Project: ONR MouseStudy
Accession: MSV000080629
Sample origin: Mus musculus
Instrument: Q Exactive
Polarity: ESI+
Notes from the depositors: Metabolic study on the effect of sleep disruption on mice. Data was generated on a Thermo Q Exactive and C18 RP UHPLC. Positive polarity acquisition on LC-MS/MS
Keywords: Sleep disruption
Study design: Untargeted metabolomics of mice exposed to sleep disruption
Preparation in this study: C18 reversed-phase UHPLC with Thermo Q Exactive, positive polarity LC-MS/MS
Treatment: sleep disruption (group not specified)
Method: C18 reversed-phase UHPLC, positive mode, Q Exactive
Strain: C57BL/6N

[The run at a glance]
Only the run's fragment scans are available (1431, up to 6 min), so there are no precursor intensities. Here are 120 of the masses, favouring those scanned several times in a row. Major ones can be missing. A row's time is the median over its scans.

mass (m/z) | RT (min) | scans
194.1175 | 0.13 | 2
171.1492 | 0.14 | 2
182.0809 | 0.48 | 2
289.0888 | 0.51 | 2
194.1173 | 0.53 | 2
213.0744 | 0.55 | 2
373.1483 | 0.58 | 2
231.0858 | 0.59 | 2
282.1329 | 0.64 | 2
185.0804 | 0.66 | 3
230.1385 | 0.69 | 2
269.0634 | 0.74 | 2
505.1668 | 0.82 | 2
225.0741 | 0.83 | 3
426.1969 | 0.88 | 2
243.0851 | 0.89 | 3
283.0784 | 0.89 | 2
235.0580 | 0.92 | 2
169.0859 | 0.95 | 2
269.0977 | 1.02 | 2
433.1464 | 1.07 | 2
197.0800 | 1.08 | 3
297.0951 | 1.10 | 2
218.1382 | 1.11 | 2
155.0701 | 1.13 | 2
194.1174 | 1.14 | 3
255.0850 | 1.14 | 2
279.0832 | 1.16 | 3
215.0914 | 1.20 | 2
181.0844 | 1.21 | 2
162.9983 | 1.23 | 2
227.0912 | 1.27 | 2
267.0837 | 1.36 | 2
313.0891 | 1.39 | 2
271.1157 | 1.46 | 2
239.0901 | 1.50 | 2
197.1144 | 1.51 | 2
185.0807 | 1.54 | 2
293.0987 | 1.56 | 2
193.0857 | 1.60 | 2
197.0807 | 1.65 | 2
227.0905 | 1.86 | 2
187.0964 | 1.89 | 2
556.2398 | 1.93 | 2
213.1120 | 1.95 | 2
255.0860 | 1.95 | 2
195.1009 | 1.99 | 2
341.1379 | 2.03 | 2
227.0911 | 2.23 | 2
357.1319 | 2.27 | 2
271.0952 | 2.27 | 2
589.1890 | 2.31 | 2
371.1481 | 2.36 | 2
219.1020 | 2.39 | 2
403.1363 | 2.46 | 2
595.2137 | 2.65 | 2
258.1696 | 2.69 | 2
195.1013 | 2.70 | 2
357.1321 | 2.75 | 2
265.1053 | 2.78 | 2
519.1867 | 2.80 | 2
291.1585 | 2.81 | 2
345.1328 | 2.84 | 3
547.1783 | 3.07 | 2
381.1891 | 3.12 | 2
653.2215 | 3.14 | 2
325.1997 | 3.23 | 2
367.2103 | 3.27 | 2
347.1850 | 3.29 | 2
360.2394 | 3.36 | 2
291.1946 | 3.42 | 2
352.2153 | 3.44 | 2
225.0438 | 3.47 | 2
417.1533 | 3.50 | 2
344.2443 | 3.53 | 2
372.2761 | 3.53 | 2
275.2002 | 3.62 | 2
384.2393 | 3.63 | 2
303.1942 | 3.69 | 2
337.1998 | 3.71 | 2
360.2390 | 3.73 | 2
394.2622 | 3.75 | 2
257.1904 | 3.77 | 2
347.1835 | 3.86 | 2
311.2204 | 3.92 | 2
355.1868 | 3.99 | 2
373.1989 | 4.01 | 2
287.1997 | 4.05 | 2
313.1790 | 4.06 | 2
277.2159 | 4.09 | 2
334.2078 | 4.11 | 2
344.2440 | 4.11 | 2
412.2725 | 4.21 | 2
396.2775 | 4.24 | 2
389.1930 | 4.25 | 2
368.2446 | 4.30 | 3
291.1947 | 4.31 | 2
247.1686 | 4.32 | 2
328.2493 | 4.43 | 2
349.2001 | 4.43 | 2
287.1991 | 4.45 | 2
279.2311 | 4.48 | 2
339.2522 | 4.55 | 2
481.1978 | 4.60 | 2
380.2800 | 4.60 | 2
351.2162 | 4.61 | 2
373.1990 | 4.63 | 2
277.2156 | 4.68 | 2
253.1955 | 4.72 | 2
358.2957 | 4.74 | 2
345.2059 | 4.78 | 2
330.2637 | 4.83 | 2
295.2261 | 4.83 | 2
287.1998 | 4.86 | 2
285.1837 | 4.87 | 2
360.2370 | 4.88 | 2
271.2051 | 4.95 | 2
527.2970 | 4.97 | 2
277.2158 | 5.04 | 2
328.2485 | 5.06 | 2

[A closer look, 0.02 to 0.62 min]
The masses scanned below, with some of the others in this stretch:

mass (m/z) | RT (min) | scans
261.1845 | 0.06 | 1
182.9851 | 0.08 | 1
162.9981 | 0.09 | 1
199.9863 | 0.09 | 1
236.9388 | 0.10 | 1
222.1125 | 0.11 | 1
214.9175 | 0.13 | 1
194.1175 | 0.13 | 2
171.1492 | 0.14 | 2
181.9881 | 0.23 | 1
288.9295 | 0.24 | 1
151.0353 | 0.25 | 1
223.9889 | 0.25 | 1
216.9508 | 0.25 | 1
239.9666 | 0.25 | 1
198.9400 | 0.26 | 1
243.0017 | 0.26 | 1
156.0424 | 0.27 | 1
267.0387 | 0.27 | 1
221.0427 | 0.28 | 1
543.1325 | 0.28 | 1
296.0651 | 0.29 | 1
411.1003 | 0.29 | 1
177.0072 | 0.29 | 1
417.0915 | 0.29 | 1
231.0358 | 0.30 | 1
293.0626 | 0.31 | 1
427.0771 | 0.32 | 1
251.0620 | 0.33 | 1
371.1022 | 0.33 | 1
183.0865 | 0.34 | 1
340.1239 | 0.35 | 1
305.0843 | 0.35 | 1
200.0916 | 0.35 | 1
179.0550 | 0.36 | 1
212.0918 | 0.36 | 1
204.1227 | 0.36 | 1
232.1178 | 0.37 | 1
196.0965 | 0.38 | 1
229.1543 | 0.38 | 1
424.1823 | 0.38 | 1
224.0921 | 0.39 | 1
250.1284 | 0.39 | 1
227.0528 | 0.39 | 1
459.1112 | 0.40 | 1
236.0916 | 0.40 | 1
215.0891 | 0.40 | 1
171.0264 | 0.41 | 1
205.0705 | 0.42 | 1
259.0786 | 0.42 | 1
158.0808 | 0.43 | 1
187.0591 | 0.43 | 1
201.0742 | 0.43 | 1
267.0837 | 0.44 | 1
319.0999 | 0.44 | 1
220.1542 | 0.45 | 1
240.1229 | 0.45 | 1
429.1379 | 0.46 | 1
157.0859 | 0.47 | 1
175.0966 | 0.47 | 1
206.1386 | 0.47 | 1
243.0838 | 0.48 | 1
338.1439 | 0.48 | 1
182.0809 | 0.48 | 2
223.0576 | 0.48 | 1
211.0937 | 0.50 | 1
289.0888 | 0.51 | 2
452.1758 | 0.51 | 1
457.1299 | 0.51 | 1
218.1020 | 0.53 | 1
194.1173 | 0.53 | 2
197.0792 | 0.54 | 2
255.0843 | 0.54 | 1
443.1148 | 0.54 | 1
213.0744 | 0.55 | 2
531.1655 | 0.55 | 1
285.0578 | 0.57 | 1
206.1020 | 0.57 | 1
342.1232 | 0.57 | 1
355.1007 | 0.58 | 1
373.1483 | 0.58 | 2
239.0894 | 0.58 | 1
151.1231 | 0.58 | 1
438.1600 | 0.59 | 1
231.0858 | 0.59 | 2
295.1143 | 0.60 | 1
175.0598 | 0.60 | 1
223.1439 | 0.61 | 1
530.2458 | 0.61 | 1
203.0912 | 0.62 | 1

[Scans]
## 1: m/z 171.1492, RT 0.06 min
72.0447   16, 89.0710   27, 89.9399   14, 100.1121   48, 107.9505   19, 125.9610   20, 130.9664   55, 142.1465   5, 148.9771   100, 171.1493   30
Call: Tentative composition C9H19N2O+. Some main peaks are unassigned, so the spectrum may be mixed.

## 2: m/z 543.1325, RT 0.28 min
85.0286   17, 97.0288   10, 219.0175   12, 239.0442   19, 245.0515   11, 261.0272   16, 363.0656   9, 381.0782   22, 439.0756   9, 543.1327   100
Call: Ion formula C21H28NaO15+; adduct and structure open. A better scan would help confirm this.

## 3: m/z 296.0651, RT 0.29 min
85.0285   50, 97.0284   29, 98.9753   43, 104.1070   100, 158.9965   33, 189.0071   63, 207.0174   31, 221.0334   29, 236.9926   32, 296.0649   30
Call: Tentatively Glycero-3-phosphocholine, C[N+](C)(C)CCOP(=O)([O-])OCC(O)CO (C8H20NO6P, [M+K]+). A better scan would help confirm this. (p = 0.51).
Annotated peaks: 296.0649: C8H20KNO6P+ (precursor) | 236.9926: C5H11KO6P+ | 221.0334: C6H15KO4P+ | 207.0174: C5H13KO4P+ | 189.0071: C5H11KO3P+ | 104.1070: C5H14NO+ | 97.0284: C5H5O2+ | 85.0285: C4H5O2+
Possible structures for C8H20NO6P [M+K]+ (probability): Glycero-3-phosphocholine, C[N+](C)(C)CCOP(=O)([O-])OCC(O)CO 0.51 | something else 0.49

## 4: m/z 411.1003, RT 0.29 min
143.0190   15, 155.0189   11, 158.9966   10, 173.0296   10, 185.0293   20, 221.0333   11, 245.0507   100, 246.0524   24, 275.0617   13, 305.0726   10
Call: Ranked ion formulas (unconfirmed): C13H23N4O7S2+, score 0.09. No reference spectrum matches.

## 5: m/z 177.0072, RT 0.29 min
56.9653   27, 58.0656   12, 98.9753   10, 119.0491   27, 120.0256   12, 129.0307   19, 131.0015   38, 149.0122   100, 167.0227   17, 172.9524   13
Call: Probably not a sample metabolite as such: calcium adduct ion, CaC4H9O5+. (p = 0.87)

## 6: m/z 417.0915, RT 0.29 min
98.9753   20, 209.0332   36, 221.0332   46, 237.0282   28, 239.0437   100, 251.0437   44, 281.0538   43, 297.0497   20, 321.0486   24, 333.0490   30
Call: Reads as metal adduct ion. (p = 0.51)

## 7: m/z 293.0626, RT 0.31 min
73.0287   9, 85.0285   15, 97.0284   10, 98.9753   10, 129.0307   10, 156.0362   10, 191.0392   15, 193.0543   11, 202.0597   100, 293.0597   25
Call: Fragments with one fitting formula: 85.0285 C4H5O2+, 73.0287 C3H5O2+. No confident formula. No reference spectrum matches.

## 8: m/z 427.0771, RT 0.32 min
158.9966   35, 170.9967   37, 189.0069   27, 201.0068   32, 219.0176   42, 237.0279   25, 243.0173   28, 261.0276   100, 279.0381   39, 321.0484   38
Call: Ranked ion formulas (unconfirmed): C12H21N4O9P2+, score 0.34. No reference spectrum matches.

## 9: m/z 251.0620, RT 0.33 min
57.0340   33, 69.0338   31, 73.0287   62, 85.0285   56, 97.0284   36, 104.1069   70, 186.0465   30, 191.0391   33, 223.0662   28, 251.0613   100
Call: Losses from the precursor: CO to 223.0662. Fragments with one fitting formula: 85.0285 C4H5O2+. No confident formula. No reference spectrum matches.

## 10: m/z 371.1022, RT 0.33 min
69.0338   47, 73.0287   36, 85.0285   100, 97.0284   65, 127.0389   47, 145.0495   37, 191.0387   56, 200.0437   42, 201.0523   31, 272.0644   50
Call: Losses from the precursor: C6H12O6 to 191.0387. Fragments with one fitting formula: 85.0285 C4H5O2+, 73.0287 C3H5O2+, 69.0338 C4H5O+. No confident formula. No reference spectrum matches.

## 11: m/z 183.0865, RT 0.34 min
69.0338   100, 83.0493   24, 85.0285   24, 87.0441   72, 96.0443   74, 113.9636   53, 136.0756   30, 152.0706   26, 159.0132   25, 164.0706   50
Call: Likely Mannitol, OCC(O)C(O)C(O)C(O)CO or a close isomer (C6H14O6, [M+H]+). (p = 0.74).
Annotated peaks: 87.0441: C4H7O2+ | 85.0285: C4H5O2+ | 83.0493: C5H7O+ | 69.0338: C4H5O+

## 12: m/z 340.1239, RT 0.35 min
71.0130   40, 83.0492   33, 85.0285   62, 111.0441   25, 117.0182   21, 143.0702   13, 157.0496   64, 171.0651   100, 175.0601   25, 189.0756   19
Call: C12H22NO10+; most likely C12H18O10 as [M+NH4]+. No structure assigned. (p = 0.76).
Annotated peaks: 189.0756: C8H13O5+ | 175.0601: C7H11O5+ | 171.0651: C8H11O4+ | 157.0496: C7H9O4+ | 143.0702: C7H11O3+ | 117.0182: C4H5O4+ | 111.0441: C6H7O2+ | 85.0285: C4H5O2+ | 83.0492: C5H7O+ | 71.0130: C3H3O2+
Possible structures for C12H18O10 [M+NH4]+ (probability): Lepidimoic acid, CC1OC(O)C(OC2OC(C(=O)O)=CC(O)C2O)C(O)C1O 0.17 | CC(O)C(O)C(O)C(C=O)OC1OC(C(=O)O)=CC(O)C1O 0.03 | something else 0.80

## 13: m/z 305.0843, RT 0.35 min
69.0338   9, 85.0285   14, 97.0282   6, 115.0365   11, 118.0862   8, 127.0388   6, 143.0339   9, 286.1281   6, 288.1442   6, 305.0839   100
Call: Tentative composition C10H18NaO9+. (p = 0.77).
Annotated peaks: 305.0839: C10H18NaO9+ (precursor) | 143.0339: C6H7O4+ | 127.0388: C6H7O3+ | 115.0365: C3H8NaO3+ | 97.0282: C5H5O2+ | 85.0285: C4H5O2+ | 69.0338: C4H5O+

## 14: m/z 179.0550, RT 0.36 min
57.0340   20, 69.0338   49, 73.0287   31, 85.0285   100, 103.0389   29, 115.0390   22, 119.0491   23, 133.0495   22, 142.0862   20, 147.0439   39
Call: Ion formula C6H11O6+; adduct and structure open. (p = 1.00).
Annotated peaks: 133.0495: C5H9O4+ | 115.0390: C5H7O3+ | 103.0389: C4H7O3+ | 85.0285: C4H5O2+ | 73.0287: C3H5O2+ | 69.0338: C4H5O+ | 57.0340: C3H5O+

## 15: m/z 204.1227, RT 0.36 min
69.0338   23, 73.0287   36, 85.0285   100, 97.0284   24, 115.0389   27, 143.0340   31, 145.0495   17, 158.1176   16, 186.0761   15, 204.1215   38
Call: Losses from the precursor: CH2O2 to 158.1176, C3H9N to 145.0495. Fragments with one fitting formula: 115.0389 C5H7O3+, 85.0285 C4H5O2+, 73.0287 C3H5O2+, 69.0338 C4H5O+. No confident formula. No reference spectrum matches.

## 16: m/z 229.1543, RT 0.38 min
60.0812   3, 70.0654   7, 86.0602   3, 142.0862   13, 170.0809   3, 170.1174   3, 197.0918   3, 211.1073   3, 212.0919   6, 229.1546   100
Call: C11H21N2O3+; most likely C11H20N2O3 as [M+H]+. No structure assigned. (p = 0.76).
Annotated peaks: 229.1546: C11H21N2O3+ (precursor) | 170.1174: C9H16NO2+ | 170.0809: C8H12NO3+ | 142.0862: C7H12NO2+ | 86.0602: C4H8NO+ | 70.0654: C4H8N+ | 60.0812: C3H10N+

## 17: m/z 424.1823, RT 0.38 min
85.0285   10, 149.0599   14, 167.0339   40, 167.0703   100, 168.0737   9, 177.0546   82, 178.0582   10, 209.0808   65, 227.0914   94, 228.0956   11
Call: C17H30NO11+; most likely C17H26O11 as [M+NH4]+. No structure assigned. (p = 0.97).
Annotated peaks: 227.0914: C11H15O5+ | 209.0808: C11H13O4+ | 177.0546: C10H9O3+ | 167.0703: C9H11O3+ | 167.0339: C8H7O4+ | 149.0599: C9H9O2+ | 85.0285: C4H5O2+
Possible structures for C17H26O11 [M+NH4]+ (probability): COc1cc(C(O)C(O)CO)cc(OC)c1OC1OC(CO)C(O)C(O)C1O 0.15 | COc1cc(C(O)C(CO)OC2OC(CO)C(O)C(O)C2O)cc(OC)c1O 0.13 | COc1cc(C(OC2OC(CO)C(O)C(O)C2O)C(O)CO)cc(OC)c1O 0.12 | COc1cc(C(O)C(O)COC2OC(CO)C(O)C(O)C2O)cc(OC)c1O 0.03 | something else 0.57

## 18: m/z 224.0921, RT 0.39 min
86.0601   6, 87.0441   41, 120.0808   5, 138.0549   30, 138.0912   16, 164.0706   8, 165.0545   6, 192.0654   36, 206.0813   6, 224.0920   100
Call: Ion formula C11H14NO4+; adduct and structure open. (p = 1.00).
Annotated peaks: 224.0920: C11H14NO4+ (precursor) | 206.0813: C11H12NO3+ | 192.0654: C10H10NO3+ | 165.0545: C9H9O3+ | 164.0706: C9H10NO2+ | 138.0912: C8H12NO+ | 138.0549: C7H8NO2+ | 120.0808: C8H10N+ | 87.0441: C4H7O2+ | 86.0601: C4H8NO+

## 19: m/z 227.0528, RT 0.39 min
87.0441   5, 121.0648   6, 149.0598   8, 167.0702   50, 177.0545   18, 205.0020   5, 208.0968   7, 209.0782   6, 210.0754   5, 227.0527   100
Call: Ion formula C8H12NaO6+; adduct and structure open. This ion alone may not settle the call.

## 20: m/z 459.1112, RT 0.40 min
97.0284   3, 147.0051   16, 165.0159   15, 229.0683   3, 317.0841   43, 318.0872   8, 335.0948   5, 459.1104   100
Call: C17H24NaO13+; most likely C17H24O13 as [M+Na]+. No structure assigned. (p = 0.99).
Annotated peaks: 459.1104: C17H24NaO13+ (precursor) | 335.0948: C11H20NaO10+ | 317.0841: C11H18NaO9+ | 229.0683: C8H14NaO6+ | 165.0159: C6H6NaO4+ | 147.0051: C6H4NaO3+ | 97.0284: C5H5O2+

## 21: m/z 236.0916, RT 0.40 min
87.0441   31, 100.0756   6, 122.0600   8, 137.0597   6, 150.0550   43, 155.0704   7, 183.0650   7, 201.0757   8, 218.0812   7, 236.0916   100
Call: Ion formula C12H14NO4+; adduct and structure open. (p = 1.00).
Annotated peaks: 236.0916: C12H14NO4+ (precursor) | 218.0812: C12H12NO3+ | 183.0650: C9H11O4+ | 155.0704: C8H11O3+ | 150.0550: C8H8NO2+ | 137.0597: C8H9O2+ | 122.0600: C7H8NO+ | 100.0756: C5H10NO+ | 87.0441: C4H7O2+

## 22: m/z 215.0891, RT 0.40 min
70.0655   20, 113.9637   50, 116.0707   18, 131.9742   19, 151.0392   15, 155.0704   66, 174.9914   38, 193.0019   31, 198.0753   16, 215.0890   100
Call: Fragments with one fitting formula: 70.0655 C4H8N+. No confident formula. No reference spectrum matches.

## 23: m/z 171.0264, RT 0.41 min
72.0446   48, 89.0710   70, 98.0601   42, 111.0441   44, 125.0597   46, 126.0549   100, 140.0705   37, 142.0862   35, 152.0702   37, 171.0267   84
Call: No confident formula. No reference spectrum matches.

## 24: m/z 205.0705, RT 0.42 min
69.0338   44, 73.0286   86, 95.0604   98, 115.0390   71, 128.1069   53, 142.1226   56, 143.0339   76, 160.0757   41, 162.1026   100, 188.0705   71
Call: Losses from the precursor: C5H8O4 to 73.0286. Fragments with one fitting formula: 115.0390 C5H7O3+, 95.0604 C5H7N2+, 73.0286 C3H5O2+, 69.0338 C4H5O+. No confident formula. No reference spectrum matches.

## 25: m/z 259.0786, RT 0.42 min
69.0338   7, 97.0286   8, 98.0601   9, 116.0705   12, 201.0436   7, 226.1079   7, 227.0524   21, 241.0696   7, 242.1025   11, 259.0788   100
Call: Losses from the precursor: CH4O to 227.0524. Fragments with one fitting formula: 116.0705 C5H10NO2+, 98.0601 C5H8NO+, 97.0286 C5H5O2+, 69.0338 C4H5O+. No confident formula. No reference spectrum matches.

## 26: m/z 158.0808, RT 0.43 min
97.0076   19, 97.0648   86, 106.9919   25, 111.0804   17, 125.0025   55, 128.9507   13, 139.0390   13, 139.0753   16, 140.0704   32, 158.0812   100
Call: Ion formula C7H12NO3+; adduct and structure open.

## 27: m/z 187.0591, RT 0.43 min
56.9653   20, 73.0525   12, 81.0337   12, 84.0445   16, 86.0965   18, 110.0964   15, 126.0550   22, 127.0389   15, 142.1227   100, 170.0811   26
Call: Losses from the precursor: C2H4O2 to 127.0389. Fragments with one fitting formula: 126.0550 C6H8NO2+, 84.0445 C4H6NO+, 81.0337 C5H5O+. No confident formula. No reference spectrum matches.

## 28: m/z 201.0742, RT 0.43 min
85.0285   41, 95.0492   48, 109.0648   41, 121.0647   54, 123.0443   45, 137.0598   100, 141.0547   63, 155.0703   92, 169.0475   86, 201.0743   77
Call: Tentative composition C7H14NaO5+. This spectrum alone may not be enough to confirm it. (p = 0.67).
Annotated peaks: 201.0743: C7H14NaO5+ (precursor) | 169.0475: C6H10NaO4+ | 141.0547: C7H9O3+ | 123.0443: C7H7O2+ | 109.0648: C7H9O+ | 95.0492: C6H7O+ | 85.0285: C4H5O2+

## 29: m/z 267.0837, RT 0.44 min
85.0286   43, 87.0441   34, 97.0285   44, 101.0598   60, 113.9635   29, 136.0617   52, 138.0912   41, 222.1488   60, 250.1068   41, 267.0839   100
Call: Fragments with one fitting formula: 101.0598 C5H9O2+, 97.0285 C5H5O2+, 87.0441 C4H7O2+, 85.0286 C4H5O2+. No confident formula. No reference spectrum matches.

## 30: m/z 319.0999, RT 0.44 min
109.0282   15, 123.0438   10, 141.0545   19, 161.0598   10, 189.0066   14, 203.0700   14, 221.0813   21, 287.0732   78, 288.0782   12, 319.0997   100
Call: C11H20NaO9+; most likely C11H20O9 as [M+Na]+. No structure assigned. This ion alone may not settle the call. (p = 0.77).
Annotated peaks: 319.0997: C11H20NaO9+ (precursor) | 287.0732: C10H16NaO8+ | 161.0598: C10H9O2+ | 141.0545: C7H9O3+ | 123.0438: C7H7O2+ | 109.0282: C6H5O2+

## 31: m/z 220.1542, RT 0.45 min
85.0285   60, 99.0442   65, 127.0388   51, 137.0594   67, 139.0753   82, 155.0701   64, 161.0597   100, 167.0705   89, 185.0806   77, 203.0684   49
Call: C10H22NO4+; most likely C10H18O4 as [M+NH4]+. No structure assigned.

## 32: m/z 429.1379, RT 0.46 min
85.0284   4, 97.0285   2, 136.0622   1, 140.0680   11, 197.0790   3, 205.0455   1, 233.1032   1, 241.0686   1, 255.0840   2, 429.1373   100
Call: Comes out with scan 17, and the two masses fit one molecule, C17H26O11, as [M+NH4]+ there and [M+Na]+ here. That would make the ion C17H26NaO11+.
Annotated peaks: 429.1373: C17H26NaO11+ (precursor) | 255.0840: C10H16NaO6+ | 241.0686: C9H14NaO6+ | 233.1032: C10H17O6+ | 197.0790: C8H14NaO4+ | 97.0285: C5H5O2+ | 85.0284: C4H5O2+
Possible structures for C17H26O11 [M+Na]+ (probability): COc1cc(C(O)C(O)CO)cc(OC)c1OC1OC(CO)C(O)C(O)C1O 0.29 | something else 0.71

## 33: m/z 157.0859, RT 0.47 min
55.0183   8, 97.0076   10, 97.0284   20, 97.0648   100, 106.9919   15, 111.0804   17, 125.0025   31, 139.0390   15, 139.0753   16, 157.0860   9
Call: C8H13O3+; most likely C8H12O3 as [M+H]+. No structure assigned. (p = 0.87).
Annotated peaks: 157.0860: C8H13O3+ (precursor) | 139.0753: C8H11O2+ | 111.0804: C7H11O+ | 97.0648: C6H9O+ | 97.0284: C5H5O2+ | 55.0183: C3H3O+
Possible structures for C8H12O3 [M+H]+ (probability): 6-(2-oxopropyl)oxan-2-one, CC(=O)CC1CCCC(=O)O1 0.14 | 5-butanoyloxolan-2-one, CCCC(=O)C1CCC(=O)O1 0.08 | 3-(3-oxobutyl)oxolan-2-one, CC(=O)CCC1CCOC1=O 0.04 | something else 0.74

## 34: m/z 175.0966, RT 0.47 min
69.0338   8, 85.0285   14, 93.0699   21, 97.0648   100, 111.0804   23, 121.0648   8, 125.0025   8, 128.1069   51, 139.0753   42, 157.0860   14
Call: C8H15O4+; most likely C8H14O4 as [M+H]+. No structure assigned. (p = 0.80).
Annotated peaks: 157.0860: C8H13O3+ | 139.0753: C8H11O2+ | 121.0648: C8H9O+ | 111.0804: C7H11O+ | 97.0648: C6H9O+ | 93.0699: C7H9+ | 85.0285: C4H5O2+ | 69.0338: C4H5O+

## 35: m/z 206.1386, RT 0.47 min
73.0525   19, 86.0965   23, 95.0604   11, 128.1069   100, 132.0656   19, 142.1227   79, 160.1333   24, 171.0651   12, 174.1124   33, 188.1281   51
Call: C9H20NO4+; most likely C9H19NO4 as [M+H]+. No structure assigned. (p = 0.94).
Annotated peaks: 188.1281: C9H18NO3+ | 174.1124: C8H16NO3+ | 160.1333: C8H18NO2+ | 142.1227: C8H16NO+ | 132.0656: C5H10NO3+ | 128.1069: C7H14NO+ | 86.0965: C5H12N+
Possible structures for C9H19NO4 [M+H]+ (probability): CC(C)CC(NC(C)C(O)O)C(=O)O 0.24 | something else 0.76

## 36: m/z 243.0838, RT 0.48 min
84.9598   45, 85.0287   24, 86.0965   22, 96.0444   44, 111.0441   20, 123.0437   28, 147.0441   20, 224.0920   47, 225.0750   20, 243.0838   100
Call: Fragments with one fitting formula: 85.0287 C4H5O2+. No confident formula. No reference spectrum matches.

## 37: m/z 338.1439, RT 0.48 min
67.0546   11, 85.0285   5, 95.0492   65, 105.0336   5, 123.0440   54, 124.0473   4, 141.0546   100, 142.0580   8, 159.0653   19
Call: C13H24NO9+; most likely C13H20O9 as [M+NH4]+. No structure assigned. (p = 0.99).
Annotated peaks: 159.0653: C7H11O4+ | 141.0546: C7H9O3+ | 123.0440: C7H7O2+ | 105.0336: C7H5O+ | 95.0492: C6H7O+ | 85.0285: C4H5O2+ | 67.0546: C5H7+

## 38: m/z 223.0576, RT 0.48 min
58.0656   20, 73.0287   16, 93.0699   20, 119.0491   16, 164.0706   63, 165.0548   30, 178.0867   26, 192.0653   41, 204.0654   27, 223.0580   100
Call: Fragments with one fitting formula: 93.0699 C7H9+, 73.0287 C3H5O2+, 58.0656 C3H8N+. No confident formula. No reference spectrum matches.

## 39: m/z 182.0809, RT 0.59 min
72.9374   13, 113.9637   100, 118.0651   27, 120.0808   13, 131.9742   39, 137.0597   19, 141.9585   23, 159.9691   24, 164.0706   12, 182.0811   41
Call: Ion formula C9H12NO3+; adduct and structure open. Some main peaks are unassigned, so the spectrum may be mixed.

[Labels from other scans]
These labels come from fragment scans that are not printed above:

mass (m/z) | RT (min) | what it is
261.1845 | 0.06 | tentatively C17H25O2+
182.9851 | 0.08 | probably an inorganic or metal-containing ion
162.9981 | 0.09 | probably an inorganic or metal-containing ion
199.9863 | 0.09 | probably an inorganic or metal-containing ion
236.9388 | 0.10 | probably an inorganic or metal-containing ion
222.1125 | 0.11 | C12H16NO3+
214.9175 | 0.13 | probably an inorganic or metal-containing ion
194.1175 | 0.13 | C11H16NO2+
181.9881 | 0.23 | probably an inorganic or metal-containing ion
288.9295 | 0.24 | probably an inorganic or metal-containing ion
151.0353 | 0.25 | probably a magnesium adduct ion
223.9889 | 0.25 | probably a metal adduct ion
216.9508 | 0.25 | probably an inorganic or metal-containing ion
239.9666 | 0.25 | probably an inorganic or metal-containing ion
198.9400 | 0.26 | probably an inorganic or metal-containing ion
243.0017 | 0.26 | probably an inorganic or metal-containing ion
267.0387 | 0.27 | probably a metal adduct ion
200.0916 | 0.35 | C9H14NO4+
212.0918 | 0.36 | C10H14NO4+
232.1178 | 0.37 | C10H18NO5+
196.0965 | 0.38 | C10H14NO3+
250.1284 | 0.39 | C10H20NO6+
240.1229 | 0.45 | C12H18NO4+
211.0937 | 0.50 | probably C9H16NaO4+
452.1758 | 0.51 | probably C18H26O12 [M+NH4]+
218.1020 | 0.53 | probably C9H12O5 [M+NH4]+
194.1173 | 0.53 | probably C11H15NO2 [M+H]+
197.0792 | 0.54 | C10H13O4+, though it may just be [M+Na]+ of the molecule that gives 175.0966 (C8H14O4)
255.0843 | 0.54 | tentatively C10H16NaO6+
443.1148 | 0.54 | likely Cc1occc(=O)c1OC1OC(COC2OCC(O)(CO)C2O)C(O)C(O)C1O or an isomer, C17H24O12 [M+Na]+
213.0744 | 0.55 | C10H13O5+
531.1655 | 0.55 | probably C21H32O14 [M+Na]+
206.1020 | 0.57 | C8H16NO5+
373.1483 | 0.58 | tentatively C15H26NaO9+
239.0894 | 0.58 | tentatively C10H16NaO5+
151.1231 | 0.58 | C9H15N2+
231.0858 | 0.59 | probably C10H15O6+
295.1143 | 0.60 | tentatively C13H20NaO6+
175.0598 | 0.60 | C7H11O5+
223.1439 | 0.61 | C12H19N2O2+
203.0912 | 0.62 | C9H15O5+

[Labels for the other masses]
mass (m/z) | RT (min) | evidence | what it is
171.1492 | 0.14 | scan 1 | tentatively C9H19N2O+ (the spectrum may be mixed)
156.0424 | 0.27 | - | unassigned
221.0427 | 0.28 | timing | probably [M+K]+ of the molecule that gives 183.0865 (likely Mannitol or an isomer)
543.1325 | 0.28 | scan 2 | probably C21H28NaO15+
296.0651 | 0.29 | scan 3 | tentatively Glycero-3-phosphocholine, C8H20NO6P [M+K]+
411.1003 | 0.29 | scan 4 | unassigned
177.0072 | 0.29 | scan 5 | probably a calcium adduct ion
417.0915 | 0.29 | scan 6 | probably a metal adduct ion
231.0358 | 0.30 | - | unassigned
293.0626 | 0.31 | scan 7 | unassigned
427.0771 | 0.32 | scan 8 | unassigned
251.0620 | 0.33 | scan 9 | unassigned
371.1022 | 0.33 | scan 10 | unassigned
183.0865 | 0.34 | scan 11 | likely Mannitol or an isomer, C6H14O6 [M+H]+
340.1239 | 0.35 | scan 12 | probably C12H18O10 [M+NH4]+
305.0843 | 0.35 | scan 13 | tentatively C10H18NaO9+
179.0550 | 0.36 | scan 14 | C6H11O6+
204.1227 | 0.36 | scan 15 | unassigned
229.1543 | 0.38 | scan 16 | probably C11H20N2O3 [M+H]+
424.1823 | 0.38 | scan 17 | probably C17H26O11 [M+NH4]+
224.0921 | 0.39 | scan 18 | C11H14NO4+
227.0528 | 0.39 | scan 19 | probably C8H12NaO6+
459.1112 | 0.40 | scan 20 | probably C17H24O13 [M+Na]+
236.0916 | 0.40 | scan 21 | C12H14NO4+
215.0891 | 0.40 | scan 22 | unassigned
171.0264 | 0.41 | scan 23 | unassigned
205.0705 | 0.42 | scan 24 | unassigned
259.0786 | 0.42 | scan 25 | unassigned
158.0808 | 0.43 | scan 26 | probably C7H12NO3+
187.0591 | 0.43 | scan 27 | unassigned
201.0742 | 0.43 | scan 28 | tentatively C7H14NaO5+
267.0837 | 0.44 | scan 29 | unassigned
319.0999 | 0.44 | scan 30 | probably C11H20O9 [M+Na]+
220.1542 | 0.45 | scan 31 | probably C10H18O4 [M+NH4]+
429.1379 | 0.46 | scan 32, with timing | probably [M+Na]+ of the molecule that gives 424.1823 (C17H26O11)
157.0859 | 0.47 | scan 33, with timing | probably [M+H-H2O]+ of the molecule that gives 175.0966 (C8H14O4)
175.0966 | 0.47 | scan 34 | probably C8H14O4 [M+H]+
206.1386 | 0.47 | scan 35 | probably C9H19NO4 [M+H]+
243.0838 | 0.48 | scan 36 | unassigned
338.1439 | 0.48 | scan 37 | probably C13H20O9 [M+NH4]+
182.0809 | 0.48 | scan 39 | probably C9H12NO3+ (the spectrum may be mixed)
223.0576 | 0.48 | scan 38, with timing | probably [M+Na]+ of the molecule that gives 218.1020 (C9H12O5)
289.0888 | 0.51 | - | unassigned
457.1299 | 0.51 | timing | probably [M+Na]+ of the molecule that gives 452.1758 (C18H26O12)
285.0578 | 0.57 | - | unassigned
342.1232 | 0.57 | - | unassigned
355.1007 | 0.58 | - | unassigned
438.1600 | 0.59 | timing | probably [M+NH4]+ of the molecule that gives 443.1148 (C17H24O12)
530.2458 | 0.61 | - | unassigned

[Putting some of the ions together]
- At 0.34 min, 2 masses probably come from one molecule, likely Mannitol or an isomer (C6H14O6): 183.0865 [M+H]+ and 221.0427 [M+K]+.
- At 0.38 min, 2 masses probably come from one molecule, C17H26O11: 424.1823 [M+NH4]+ and 429.1379 [M+Na]+.
- At 0.47 min, 2 masses probably come from one molecule, C8H14O4: 175.0966 [M+H]+ and 157.0859 [M+H-H2O]+.
- At 0.51 min, 2 masses probably come from one molecule, C18H26O12: 452.1758 [M+NH4]+ and 457.1299 [M+Na]+.
- At 0.53 min, 2 masses probably come from one molecule, C9H12O5: 218.1020 [M+NH4]+ and 223.0576 [M+Na]+.
- At 0.54 min, 2 masses probably come from one molecule, likely Cc1occc(=O)c1OC1OC(COC2OCC(O)(CO)C2O)C(O)C(O)C1O or an isomer (C17H24O12): 443.1148 [M+Na]+ and 438.1600 [M+NH4]+.